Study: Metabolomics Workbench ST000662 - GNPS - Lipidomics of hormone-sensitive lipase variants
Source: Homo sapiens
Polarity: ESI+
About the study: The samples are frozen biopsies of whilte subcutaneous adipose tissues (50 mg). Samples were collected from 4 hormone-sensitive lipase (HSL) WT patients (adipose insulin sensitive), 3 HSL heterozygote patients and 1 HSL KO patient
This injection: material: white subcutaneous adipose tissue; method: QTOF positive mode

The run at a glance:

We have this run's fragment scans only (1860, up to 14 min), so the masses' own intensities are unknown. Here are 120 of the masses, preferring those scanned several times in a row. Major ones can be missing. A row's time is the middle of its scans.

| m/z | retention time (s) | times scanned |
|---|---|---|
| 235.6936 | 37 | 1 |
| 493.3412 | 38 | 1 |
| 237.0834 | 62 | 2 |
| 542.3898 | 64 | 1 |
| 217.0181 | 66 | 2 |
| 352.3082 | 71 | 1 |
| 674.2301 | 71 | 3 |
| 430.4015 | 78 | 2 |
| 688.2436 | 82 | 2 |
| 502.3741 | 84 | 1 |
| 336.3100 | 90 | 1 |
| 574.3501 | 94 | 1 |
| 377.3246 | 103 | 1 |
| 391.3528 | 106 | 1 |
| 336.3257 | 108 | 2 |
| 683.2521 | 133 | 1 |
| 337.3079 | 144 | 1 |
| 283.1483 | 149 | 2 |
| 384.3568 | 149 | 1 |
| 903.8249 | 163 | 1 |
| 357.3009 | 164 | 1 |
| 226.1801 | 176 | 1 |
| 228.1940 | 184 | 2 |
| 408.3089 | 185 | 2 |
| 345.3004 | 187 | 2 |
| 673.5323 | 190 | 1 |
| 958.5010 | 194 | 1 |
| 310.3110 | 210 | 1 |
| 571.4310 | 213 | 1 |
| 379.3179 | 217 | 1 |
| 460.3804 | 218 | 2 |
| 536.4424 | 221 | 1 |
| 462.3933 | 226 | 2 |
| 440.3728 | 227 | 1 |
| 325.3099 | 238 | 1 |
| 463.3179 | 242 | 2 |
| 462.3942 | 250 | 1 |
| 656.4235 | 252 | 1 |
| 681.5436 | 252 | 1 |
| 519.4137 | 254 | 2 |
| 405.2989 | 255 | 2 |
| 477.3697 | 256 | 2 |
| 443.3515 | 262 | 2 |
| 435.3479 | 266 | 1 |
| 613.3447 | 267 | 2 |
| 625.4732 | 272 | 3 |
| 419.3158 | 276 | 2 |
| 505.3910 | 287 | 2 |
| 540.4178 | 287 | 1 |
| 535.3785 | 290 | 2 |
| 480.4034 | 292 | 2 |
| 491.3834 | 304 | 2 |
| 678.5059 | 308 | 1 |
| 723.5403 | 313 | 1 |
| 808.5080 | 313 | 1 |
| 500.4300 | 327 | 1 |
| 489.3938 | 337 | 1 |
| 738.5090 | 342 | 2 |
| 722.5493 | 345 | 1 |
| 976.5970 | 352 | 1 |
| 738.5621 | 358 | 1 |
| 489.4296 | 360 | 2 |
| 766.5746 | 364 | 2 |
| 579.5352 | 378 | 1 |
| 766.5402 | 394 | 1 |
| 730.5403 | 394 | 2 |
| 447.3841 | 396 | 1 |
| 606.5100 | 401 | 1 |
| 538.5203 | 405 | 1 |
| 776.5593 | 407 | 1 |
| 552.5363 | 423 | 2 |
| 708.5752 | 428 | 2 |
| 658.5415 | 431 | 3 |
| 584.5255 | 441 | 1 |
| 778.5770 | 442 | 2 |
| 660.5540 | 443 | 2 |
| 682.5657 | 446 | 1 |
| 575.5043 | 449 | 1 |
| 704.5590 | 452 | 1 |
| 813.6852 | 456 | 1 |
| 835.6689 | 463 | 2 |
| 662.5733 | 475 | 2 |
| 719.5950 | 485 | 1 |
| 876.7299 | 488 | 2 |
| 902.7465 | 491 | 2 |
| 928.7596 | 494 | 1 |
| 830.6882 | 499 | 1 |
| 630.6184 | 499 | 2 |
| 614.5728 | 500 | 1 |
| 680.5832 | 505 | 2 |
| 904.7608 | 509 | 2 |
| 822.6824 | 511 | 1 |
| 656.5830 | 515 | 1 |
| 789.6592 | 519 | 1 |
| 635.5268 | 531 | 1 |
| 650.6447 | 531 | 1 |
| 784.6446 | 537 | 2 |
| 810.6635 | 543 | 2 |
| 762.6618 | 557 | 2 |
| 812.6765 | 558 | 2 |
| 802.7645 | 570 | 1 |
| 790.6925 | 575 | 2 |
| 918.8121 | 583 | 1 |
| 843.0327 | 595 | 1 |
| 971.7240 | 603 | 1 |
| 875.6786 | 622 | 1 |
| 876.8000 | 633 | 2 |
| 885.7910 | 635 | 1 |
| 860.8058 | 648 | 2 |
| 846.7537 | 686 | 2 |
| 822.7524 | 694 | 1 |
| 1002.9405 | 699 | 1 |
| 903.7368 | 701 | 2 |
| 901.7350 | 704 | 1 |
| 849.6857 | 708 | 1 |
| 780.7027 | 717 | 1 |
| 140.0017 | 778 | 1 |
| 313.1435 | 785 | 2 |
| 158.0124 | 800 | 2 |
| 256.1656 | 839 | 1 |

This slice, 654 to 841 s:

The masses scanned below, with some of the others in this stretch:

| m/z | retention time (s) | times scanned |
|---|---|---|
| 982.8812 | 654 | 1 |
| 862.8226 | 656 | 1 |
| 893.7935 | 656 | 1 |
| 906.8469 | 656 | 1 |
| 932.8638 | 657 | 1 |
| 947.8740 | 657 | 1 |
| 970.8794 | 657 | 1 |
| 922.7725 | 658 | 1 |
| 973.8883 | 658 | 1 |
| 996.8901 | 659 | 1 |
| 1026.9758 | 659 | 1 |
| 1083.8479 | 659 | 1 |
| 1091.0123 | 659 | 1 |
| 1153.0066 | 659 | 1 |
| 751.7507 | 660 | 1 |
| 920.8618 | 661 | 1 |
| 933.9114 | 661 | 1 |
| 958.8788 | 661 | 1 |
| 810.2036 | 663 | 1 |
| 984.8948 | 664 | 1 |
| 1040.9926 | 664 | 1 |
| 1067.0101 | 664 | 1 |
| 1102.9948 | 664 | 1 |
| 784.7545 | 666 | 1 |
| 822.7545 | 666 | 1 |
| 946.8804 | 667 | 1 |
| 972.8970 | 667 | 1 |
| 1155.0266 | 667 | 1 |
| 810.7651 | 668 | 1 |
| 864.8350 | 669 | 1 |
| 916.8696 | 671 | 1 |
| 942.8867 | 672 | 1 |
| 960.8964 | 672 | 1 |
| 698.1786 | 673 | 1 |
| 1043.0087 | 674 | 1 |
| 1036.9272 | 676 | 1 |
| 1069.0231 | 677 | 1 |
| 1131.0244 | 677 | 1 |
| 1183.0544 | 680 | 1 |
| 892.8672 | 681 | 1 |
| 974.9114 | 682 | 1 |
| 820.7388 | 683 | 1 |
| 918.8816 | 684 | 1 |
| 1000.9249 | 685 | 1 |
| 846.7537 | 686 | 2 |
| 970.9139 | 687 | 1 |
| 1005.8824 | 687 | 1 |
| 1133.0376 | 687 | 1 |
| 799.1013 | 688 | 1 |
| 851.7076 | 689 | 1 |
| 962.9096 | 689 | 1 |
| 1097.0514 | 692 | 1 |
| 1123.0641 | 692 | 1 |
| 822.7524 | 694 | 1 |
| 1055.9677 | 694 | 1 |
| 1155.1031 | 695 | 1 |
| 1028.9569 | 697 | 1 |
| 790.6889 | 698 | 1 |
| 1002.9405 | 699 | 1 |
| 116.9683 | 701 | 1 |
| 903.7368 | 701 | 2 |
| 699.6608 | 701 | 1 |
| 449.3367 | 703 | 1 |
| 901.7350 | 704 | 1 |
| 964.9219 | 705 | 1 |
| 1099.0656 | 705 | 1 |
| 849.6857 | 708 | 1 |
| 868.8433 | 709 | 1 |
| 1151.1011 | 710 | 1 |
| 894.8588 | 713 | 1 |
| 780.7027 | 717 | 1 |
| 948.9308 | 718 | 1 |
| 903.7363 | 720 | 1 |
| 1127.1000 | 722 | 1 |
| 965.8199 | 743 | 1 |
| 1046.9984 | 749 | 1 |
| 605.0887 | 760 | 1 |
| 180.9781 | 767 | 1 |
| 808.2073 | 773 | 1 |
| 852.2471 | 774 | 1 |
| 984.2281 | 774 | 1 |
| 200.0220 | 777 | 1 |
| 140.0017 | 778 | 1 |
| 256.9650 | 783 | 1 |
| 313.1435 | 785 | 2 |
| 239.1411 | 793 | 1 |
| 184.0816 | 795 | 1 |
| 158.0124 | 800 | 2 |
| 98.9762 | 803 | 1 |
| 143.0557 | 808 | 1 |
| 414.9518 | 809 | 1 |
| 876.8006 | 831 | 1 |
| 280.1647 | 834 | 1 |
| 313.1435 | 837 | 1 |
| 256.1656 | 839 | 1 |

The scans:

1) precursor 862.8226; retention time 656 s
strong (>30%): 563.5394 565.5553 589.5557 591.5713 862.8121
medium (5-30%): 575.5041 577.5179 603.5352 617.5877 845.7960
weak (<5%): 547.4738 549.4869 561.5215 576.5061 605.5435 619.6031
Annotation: C55H104O5, [M+NH4]+: TG O-52:2 or an isomer (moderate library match).
Peak assignments:
563.5394 C37H71O3+
565.5553 C37H73O3+
577.5179 C37H69O4+
589.5557 C39H73O3+
845.7960 C55H105O5+ (NH3 lost)

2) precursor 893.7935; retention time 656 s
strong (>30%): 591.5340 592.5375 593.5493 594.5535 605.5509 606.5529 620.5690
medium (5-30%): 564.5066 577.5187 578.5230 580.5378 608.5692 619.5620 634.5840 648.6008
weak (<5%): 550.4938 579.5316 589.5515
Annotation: Ion formula C57H106NaO5+; adduct and structure open. Another ion of the same compound would help confirm this.

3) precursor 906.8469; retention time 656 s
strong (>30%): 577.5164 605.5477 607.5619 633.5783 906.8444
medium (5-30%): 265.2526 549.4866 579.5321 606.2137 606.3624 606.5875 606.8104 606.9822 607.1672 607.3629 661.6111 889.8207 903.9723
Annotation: Lipid: TG 54:1 (C57H108O6, [M+NH4]+).
Peak assignments:
265.2526 C18H33O+
549.4866 C35H65O4+
661.6111 C43H81O4+
889.8207 C57H109O6+ (NH3 lost)
906.8444 C57H112NO6+ precursor

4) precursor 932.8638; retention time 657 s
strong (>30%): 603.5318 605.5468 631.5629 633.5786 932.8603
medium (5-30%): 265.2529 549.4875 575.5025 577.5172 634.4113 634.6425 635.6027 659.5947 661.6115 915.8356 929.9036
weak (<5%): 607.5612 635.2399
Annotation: Level 3: TG 56:2 | C59H110O6 | [M+NH4]+. Only the total of carbons and double bonds is known.
Peak assignments:
265.2529 C18H33O+
549.4875 C35H65O4+
575.5025 C37H67O4+
577.5172 C37H69O4+
635.6027 C41H79O4+
661.6115 C43H81O4+
915.8356 C59H111O6+ (NH3 lost)
932.8603 C59H114NO6+ precursor

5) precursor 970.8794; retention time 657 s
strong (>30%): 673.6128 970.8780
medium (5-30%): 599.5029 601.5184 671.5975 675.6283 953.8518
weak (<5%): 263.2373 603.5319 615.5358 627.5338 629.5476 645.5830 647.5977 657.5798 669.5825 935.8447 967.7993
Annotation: Lipid: TG 59:4 (C62H112O6, [M+NH4]+).
Peak assignments:
599.5029 C39H67O4+
601.5184 C39H69O4+
627.5338 C41H71O4+
647.5977 C42H79O4+
671.5975 C44H79O4+
673.6128 C44H81O4+
675.6283 C44H83O4+
935.8447 C62H111O5+ (H2O + NH3 lost)
953.8518 C62H113O6+ (NH3 lost)
970.8780 C62H116NO6+ precursor

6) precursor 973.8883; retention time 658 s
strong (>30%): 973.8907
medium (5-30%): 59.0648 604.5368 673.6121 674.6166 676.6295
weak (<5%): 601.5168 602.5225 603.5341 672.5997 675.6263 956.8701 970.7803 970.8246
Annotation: Tentative composition C61H117N2O6+. Another ion of the same compound would help confirm this. Confidence 0.80.
Peak assignments:
601.5168 C34H69N2O6+
676.6295 C43H82NO4+
956.8701 C61H114NO6+ (NH3 lost)
973.8907 C61H117N2O6+ precursor

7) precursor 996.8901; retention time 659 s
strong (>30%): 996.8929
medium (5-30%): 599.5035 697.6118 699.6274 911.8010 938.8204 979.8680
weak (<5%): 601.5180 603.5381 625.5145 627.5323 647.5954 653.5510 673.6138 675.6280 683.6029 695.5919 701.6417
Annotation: Tentative composition C64H118NO6+. Confidence 0.83.
Peak assignments:
599.5035 C39H67O4+
601.5180 C39H69O4+
603.5381 C39H71O4+
647.5954 C42H79O4+
653.5510 C43H73O4+
673.6138 C44H81O4+
675.6280 C44H83O4+
683.6029 C45H79O4+
697.6118 C46H81O4+
699.6274 C46H83O4+
911.8010 C58H105NO6+•
938.8204 C60H108NO6+ (C4H10 lost)
979.8680 C64H115O6+ (NH3 lost)
996.8929 C64H118NO6+ precursor

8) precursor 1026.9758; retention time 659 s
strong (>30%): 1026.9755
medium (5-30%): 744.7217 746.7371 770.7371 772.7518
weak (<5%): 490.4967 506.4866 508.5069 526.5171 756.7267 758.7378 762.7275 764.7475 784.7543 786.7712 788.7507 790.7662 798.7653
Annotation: Tentative composition C67H128NO5+. This scan alone may not settle the call. Confidence 0.74.
Peak assignments:
490.4967 C33H64NO+
744.7217 C49H94NO3+
746.7371 C49H96NO3+
758.7378 C50H96NO3+
764.7475 C49H98NO4+
770.7371 C51H96NO3+
772.7518 C51H98NO3+
784.7543 C52H98NO3+
786.7712 C52H100NO3+
788.7507 C51H98NO4+
790.7662 C51H100NO4+
1026.9755 C67H128NO5+ precursor

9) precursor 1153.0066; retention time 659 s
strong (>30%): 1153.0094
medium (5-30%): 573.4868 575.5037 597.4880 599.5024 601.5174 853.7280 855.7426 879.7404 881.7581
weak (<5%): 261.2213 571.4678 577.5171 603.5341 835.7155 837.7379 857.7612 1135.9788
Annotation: C73H134NO8+; most likely C73H130O8 as [M+NH4]+. No structure assigned.

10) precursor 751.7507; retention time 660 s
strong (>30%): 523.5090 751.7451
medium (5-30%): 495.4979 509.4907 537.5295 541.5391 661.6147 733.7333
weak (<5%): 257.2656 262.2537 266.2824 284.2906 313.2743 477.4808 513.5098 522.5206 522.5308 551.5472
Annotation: Candidate ion formulas, none certain: C49H99O4+, score 0.09. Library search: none.

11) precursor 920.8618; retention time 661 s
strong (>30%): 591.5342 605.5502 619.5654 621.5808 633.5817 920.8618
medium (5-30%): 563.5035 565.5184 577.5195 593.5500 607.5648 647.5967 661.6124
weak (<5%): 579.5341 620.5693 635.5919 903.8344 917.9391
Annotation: triacylglycerol; TG 55:1; C58H110O6; [M+NH4]+.
Peak assignments:
563.5035 C36H67O4+
565.5184 C36H69O4+
577.5195 C37H69O4+
591.5342 C38H71O4+
593.5500 C38H73O4+
605.5502 C39H73O4+
607.5648 C39H75O4+
619.5654 C40H75O4+
621.5808 C40H77O4+
633.5817 C41H77O4+
647.5967 C42H79O4+
661.6124 C43H81O4+
920.8618 C58H114NO6+ precursor

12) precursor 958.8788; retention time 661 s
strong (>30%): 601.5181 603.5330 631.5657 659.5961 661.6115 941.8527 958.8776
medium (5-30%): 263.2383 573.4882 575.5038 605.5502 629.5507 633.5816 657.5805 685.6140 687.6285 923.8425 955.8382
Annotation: Level 3: TG 58:3 | C61H112O6 | [M+NH4]+.
Peak assignments:
263.2383 C18H31O+
573.4882 C37H65O4+
575.5038 C37H67O4+
601.5181 C39H69O4+
603.5330 C39H71O4+
605.5502 C39H73O4+
629.5507 C41H73O4+
631.5657 C41H75O4+
633.5816 C41H77O4+
657.5805 C43H77O4+
659.5961 C43H79O4+
661.6115 C43H81O4+
685.6140 C45H81O4+
687.6285 C45H83O4+
923.8425 C61H111O5+ (H2O + NH3 lost)
941.8527 C61H113O6+ (NH3 lost)
958.8776 C61H116NO6+ precursor

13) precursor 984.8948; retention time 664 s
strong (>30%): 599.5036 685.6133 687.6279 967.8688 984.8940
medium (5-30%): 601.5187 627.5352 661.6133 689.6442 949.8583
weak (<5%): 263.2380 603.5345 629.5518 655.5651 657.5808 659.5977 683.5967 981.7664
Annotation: Level 3: TG 60:4 | C63H114O6 | [M+NH4]+. Sum composition; the individual chains are not resolved.
Peak assignments:
263.2380 C18H31O+
599.5036 C39H67O4+
601.5187 C39H69O4+
603.5345 C39H71O4+
627.5352 C41H71O4+
629.5518 C41H73O4+
657.5808 C43H77O4+
659.5977 C43H79O4+
661.6133 C43H81O4+
683.5967 C45H79O4+
685.6133 C45H81O4+
687.6279 C45H83O4+
689.6442 C45H85O4+
949.8583 C63H113O5+ (H2O + NH3 lost)
967.8688 C63H115O6+ (NH3 lost)
984.8940 C63H118NO6+ precursor

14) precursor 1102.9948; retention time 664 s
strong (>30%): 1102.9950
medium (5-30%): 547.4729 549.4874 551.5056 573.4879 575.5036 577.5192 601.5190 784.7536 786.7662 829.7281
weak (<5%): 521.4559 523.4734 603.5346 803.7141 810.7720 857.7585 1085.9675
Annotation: Tentative composition C69H132NO8+.

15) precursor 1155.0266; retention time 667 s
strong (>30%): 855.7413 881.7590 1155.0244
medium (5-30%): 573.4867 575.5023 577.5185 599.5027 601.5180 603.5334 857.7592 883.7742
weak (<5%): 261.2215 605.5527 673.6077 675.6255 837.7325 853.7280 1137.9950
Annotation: [M+NH4]+ of C73H132O8; a weak lead is CCCCCC=CCC=CCCCCCCCC(=O)OCC(COC(=O)CCCCCCCC=CCC=CCCCCC)OC(=O)CCCCCC(CCCCCCCCCCC)OC(=O)CCCCCCCCCCCCCCC or something close to it.

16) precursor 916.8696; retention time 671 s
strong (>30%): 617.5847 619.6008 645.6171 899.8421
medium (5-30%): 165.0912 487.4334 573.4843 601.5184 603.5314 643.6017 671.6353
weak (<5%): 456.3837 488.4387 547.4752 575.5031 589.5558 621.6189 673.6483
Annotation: Tentative composition C59H114NO5+.
Peak assignments:
165.0912 C10H13O2+
487.4334 C36H55+
575.5031 C37H67O4+
619.6008 C41H79O3+
621.6189 C41H81O3+
643.6017 C43H79O3+
645.6171 C43H81O3+
671.6353 C45H83O3+
673.6483 C45H85O3+
899.8421 C59H111O5+ (NH3 lost)

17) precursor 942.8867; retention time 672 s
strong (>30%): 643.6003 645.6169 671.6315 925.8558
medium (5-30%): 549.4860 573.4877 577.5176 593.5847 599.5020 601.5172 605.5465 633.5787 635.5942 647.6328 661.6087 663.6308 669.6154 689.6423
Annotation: Tentative composition C61H116NO5+.
Peak assignments:
549.4860 C35H65O4+
573.4877 C37H65O4+
577.5176 C37H69O4+
601.5172 C39H69O4+
643.6003 C43H79O3+
645.6169 C43H81O3+
647.6328 C43H83O3+
663.6308 C43H83O4+
671.6315 C45H83O3+
689.6423 C45H85O4+
925.8558 C61H113O5+ (NH3 lost)

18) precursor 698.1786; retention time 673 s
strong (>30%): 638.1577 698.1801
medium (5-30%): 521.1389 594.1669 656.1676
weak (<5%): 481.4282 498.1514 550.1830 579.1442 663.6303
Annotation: Precursor loses C2H2O to 656.1676, C2H4O2 to 638.1577. No confident formula. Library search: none.

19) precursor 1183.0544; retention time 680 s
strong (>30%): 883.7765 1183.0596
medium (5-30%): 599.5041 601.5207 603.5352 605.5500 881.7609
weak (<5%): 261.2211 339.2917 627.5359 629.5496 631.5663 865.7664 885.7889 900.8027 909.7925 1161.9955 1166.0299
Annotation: C75H140NO8+; most likely C75H136O8 as [M+NH4]+. No structure assigned.

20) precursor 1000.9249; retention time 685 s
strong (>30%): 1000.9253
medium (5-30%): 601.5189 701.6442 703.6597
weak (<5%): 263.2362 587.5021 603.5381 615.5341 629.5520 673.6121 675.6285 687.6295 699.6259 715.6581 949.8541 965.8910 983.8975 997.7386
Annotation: Level 3: TG 61:3 | C64H118O6 | [M+NH4]+.
Peak assignments:
601.5189 C39H69O4+
603.5381 C39H71O4+
615.5341 C40H71O4+
629.5520 C41H73O4+
687.6295 C45H83O4+
701.6442 C46H85O4+
703.6597 C46H87O4+
983.8975 C64H119O6+ (NH3 lost)
1000.9253 C64H122NO6+ precursor

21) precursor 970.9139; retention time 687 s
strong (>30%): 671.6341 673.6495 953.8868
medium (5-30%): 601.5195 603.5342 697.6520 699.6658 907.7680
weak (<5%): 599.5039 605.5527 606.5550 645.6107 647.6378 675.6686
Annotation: Tentative composition C63H120NO5+. Another ion of the same compound would help confirm this. Confidence 0.89.
Peak assignments:
601.5195 C39H69O4+
603.5342 C39H71O4+
671.6341 C45H83O3+
673.6495 C45H85O3+
697.6520 C47H85O3+
699.6658 C47H87O3+
953.8868 C63H117O5+ (NH3 lost)

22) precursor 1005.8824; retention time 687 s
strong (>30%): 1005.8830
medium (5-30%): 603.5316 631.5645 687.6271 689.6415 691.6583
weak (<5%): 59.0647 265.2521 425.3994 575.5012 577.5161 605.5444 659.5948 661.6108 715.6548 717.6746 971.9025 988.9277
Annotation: Elutes with scan 20, and together they fit one molecule, C64H118O6, as [M+NH4]+ there and [M+Na]+ here. The ion is then C64H118NaO6+.
Peak assignments:
425.3994 C27H53O3+
575.5012 C35H68NaO4+
577.5161 C35H70NaO4+
603.5316 C37H72NaO4+
659.5948 C41H80NaO4+
689.6415 C43H86NaO4+
1005.8830 C64H118NaO6+ precursor

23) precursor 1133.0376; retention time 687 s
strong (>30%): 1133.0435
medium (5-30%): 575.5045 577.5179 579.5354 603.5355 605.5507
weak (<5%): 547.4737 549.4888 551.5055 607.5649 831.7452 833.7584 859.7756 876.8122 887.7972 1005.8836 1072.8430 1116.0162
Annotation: Ion formula C71H138NO8+; adduct and structure open.

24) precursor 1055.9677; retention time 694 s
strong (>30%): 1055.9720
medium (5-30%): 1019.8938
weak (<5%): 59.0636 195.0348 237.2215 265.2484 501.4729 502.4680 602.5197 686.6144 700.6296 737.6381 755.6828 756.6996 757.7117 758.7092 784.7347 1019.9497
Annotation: Tentative composition C67H127N2O6+. Another ion of the same compound would help confirm this.

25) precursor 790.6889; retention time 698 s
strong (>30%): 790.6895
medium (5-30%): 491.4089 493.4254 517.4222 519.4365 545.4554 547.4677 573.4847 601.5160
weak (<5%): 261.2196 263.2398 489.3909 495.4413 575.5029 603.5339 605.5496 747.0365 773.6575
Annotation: Ion formula C49H92NO6+; adduct and structure open.

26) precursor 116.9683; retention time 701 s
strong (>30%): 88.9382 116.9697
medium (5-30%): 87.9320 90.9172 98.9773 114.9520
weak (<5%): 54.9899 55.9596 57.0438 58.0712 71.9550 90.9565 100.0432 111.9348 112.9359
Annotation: Reads as inorganic or metal-containing ion. Confidence 0.80.

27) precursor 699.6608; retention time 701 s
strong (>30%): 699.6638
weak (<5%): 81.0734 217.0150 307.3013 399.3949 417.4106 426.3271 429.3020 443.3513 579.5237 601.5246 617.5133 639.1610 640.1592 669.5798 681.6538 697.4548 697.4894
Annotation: Precursor loses H2O to 681.6538. No confident formula. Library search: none.

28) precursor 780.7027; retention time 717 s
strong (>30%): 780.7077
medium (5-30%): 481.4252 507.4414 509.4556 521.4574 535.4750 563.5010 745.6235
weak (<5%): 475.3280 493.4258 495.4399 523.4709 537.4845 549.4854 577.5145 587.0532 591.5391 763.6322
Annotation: C48H94NO6+; most likely C48H90O6 as [M+NH4]+. No structure assigned. Confidence 0.96.
Peak assignments:
481.4252 C30H57O4+
493.4258 C31H57O4+
495.4399 C31H59O4+
507.4414 C32H59O4+
509.4556 C32H61O4+
521.4574 C33H61O4+
523.4709 C33H63O4+
535.4750 C34H63O4+
591.5391 C38H71O4+
780.7077 C48H94NO6+ precursor

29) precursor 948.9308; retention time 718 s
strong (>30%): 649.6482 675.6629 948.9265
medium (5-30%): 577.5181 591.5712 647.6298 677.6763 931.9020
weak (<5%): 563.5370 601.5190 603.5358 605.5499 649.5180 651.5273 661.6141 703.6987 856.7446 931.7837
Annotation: No confident formula. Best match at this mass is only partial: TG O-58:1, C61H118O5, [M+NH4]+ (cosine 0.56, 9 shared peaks).

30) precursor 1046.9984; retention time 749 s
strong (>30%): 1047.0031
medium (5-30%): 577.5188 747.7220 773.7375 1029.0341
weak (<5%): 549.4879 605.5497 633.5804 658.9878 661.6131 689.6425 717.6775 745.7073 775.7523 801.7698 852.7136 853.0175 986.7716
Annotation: C67H132NO6+; most likely C67H128O6 as [M+NH4]+. No structure assigned. Confidence 0.79.
Peak assignments:
577.5188 C37H69O4+
605.5497 C39H73O4+
633.5804 C41H77O4+
661.6131 C43H81O4+
689.6425 C45H85O4+
717.6775 C47H89O4+
745.7073 C49H93O4+
747.7220 C49H95O4+
773.7375 C51H97O4+
775.7523 C51H99O4+
801.7698 C53H101O4+
1047.0031 C67H132NO6+ precursor

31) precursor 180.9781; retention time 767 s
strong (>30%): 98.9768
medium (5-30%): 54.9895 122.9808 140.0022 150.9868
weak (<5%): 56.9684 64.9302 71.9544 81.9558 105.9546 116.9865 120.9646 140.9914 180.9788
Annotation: Reads as inorganic or metal-containing ion. Confidence 0.80.

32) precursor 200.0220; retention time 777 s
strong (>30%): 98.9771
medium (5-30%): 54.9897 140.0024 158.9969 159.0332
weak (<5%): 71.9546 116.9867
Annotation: Reads as calcium adduct ion (CaC6H10NO4+). Confidence 0.80.

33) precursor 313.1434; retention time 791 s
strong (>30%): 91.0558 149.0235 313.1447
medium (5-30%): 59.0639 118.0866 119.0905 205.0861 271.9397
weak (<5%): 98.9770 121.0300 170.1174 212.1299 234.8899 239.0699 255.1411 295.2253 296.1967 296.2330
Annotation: Tentative composition C19H21O4+. The call may need more than this one scan. Confidence 0.64.
Peak assignments:
149.0235 C8H5O3+
205.0861 C12H13O3+
313.1447 C19H21O4+ precursor
Structure candidates for C19H20O4 [M+H]+, most likely first:
Benzyl butyl phthalate, CCCCOC(=O)c1ccccc1C(=O)OCc1ccccc1 (0.48)
none of these (0.52)

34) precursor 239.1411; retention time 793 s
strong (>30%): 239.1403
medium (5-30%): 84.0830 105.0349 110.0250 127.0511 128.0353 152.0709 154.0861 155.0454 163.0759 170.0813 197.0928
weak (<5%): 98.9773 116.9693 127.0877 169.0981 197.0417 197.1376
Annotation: Fragments with one fitting formula: 155.0454 C6H7N2O3+, 128.0353 C5H6NO3+, 127.0877 C6H11N2O+. No confident formula. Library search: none.

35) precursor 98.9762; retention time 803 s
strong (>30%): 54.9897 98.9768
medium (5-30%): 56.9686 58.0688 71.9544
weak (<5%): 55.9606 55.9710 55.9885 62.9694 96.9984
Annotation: Reads as inorganic or metal-containing ion. Confidence 0.80.

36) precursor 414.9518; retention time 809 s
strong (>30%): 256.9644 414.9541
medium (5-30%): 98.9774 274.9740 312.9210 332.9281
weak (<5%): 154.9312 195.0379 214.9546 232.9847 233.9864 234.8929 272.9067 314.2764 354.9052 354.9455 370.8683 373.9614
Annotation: Reads as inorganic or metal-containing ion. Confidence 0.80.

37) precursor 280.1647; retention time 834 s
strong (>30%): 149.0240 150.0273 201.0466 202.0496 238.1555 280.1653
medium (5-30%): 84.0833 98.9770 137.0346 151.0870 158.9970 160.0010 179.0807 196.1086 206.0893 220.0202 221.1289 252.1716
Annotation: Precursor loses CO to 252.1716, C2H2O to 238.1555. No confident formula. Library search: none.

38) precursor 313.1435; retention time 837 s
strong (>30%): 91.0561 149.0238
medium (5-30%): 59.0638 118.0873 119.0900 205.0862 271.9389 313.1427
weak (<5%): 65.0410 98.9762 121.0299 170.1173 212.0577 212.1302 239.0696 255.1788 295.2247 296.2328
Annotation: [M+H]+ of C19H20O4; a weak lead is Benzyl butyl phthalate, CCCCOC(=O)c1ccccc1C(=O)OCc1ccccc1 or something close to it. The call may need more than this one scan. Confidence 0.51.
Peak assignments:
149.0238 C8H5O3+
205.0862 C12H13O3+
313.1427 C19H21O4+ precursor

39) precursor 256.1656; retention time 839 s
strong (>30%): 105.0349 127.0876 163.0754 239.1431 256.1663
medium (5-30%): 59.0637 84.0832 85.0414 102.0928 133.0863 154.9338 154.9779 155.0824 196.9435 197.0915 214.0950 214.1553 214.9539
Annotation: Precursor loses C2H2O to 214.1553. Fragments with one fitting formula: 127.0876 C6H11N2O+. No confident formula. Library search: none.

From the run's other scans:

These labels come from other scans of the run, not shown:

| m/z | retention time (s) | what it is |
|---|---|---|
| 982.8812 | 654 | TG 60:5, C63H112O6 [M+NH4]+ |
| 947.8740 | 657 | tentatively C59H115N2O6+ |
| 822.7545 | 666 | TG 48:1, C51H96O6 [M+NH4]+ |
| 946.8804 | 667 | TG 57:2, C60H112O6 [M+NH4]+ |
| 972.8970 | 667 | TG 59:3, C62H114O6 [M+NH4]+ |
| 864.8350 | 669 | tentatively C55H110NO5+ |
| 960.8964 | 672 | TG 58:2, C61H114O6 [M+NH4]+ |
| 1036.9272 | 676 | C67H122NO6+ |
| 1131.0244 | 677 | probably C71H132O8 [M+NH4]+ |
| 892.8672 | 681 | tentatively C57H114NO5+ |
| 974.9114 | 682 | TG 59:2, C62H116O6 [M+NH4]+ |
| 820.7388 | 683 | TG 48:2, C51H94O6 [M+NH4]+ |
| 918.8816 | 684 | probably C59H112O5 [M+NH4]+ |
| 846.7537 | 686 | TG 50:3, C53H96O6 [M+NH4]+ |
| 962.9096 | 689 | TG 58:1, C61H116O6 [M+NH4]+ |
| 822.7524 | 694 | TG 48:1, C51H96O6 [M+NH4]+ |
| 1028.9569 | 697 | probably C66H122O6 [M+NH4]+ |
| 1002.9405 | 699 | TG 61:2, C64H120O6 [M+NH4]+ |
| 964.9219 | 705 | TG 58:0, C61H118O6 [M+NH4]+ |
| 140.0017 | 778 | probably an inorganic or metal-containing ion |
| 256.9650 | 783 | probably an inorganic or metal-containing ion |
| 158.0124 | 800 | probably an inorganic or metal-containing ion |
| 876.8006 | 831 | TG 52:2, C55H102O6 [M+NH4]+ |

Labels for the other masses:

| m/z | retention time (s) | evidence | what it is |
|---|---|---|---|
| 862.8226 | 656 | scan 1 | tentatively TG O-52:2 or an isomer, C55H104O5 [M+NH4]+ |
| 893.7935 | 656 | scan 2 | probably C57H106NaO5+ |
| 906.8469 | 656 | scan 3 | TG 54:1, C57H108O6 [M+NH4]+ |
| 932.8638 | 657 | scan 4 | TG 56:2, C59H110O6 [M+NH4]+ |
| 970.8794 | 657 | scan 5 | TG 59:4, C62H112O6 [M+NH4]+ |
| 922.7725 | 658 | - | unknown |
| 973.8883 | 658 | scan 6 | tentatively C61H117N2O6+ |
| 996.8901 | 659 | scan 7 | tentatively C64H118NO6+ |
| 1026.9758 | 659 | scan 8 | tentatively C67H128NO5+ |
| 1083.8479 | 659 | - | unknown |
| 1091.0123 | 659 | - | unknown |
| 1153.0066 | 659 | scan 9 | probably C73H130O8 [M+NH4]+ |
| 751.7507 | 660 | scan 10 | unknown |
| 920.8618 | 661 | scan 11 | TG 55:1, C58H110O6 [M+NH4]+ |
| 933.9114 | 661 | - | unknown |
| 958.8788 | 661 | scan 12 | TG 58:3, C61H112O6 [M+NH4]+ |
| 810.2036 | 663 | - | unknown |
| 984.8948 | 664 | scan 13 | TG 60:4, C63H114O6 [M+NH4]+ |
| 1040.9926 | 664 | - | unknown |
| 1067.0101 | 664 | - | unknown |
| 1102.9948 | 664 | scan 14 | tentatively C69H132NO8+ |
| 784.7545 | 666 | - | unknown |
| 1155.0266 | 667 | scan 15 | tentatively CCCCCC=CCC=CCCCCCCCC(=O)OCC(COC(=O)CCCCCCCC=CCC=CCCCCC)OC(=O)CCCCCC(CCCCCCCCCCC)OC(=O)CCCCCCCCCCCCCCC or an isomer, C73H132O8 [M+NH4]+ |
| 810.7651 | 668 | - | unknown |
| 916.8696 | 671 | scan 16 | tentatively C59H114NO5+ |
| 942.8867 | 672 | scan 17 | tentatively C61H116NO5+ |
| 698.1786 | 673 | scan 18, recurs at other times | unknown (perhaps background, or a peak's tail) |
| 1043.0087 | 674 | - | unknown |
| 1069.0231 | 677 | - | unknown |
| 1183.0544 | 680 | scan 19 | probably C75H136O8 [M+NH4]+ |
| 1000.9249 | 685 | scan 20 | TG 61:3, C64H118O6 [M+NH4]+ |
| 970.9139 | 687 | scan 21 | tentatively C63H120NO5+ |
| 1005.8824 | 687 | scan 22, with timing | probably [M+Na]+ of the molecule that gives 1000.9249 (TG 61:3) |
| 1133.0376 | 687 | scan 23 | probably C71H138NO8+ |
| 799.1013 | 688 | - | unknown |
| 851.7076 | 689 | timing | probably [M+Na]+ of the molecule that gives 846.7537 (TG 50:3) |
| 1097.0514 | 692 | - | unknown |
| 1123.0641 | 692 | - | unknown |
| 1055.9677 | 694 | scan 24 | tentatively C67H127N2O6+ |
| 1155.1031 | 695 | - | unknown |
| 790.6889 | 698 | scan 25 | probably C49H92NO6+ |
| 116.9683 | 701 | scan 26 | probably an inorganic or metal-containing ion |
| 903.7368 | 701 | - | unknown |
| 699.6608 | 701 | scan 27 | unknown |
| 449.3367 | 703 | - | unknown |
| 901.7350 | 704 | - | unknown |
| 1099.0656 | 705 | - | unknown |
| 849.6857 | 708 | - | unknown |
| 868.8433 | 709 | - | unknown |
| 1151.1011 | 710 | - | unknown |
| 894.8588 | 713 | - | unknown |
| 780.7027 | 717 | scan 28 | probably C48H90O6 [M+NH4]+ |
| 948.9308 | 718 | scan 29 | unknown |
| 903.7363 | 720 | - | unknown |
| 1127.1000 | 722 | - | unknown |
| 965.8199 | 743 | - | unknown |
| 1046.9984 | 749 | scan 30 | probably C67H128O6 [M+NH4]+ |
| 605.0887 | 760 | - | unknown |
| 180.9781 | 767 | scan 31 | probably an inorganic or metal-containing ion |
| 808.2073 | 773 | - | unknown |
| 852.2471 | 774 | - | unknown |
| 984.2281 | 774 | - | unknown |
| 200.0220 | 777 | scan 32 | probably a calcium adduct ion |
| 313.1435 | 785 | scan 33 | tentatively C19H21O4+ |
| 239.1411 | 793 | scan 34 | unknown |
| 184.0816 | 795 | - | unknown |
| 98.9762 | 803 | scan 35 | probably an inorganic or metal-containing ion |
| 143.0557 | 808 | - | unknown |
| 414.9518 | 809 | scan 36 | probably an inorganic or metal-containing ion |
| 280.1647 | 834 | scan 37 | unknown |
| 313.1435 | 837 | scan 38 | tentatively Benzyl butyl phthalate or an isomer, C19H20O4 [M+H]+, usually a lab contaminant |
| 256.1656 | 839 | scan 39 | unknown |

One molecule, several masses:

- At 685 s, 2 masses probably come from one molecule, TG 61:3 (C64H118O6): 1000.9249 [M+NH4]+ and 1005.8824 [M+Na]+.
- At 686 s, 2 masses probably come from one molecule, TG 50:3 (C53H96O6): 846.7537 [M+NH4]+ and 851.7076 [M+Na]+.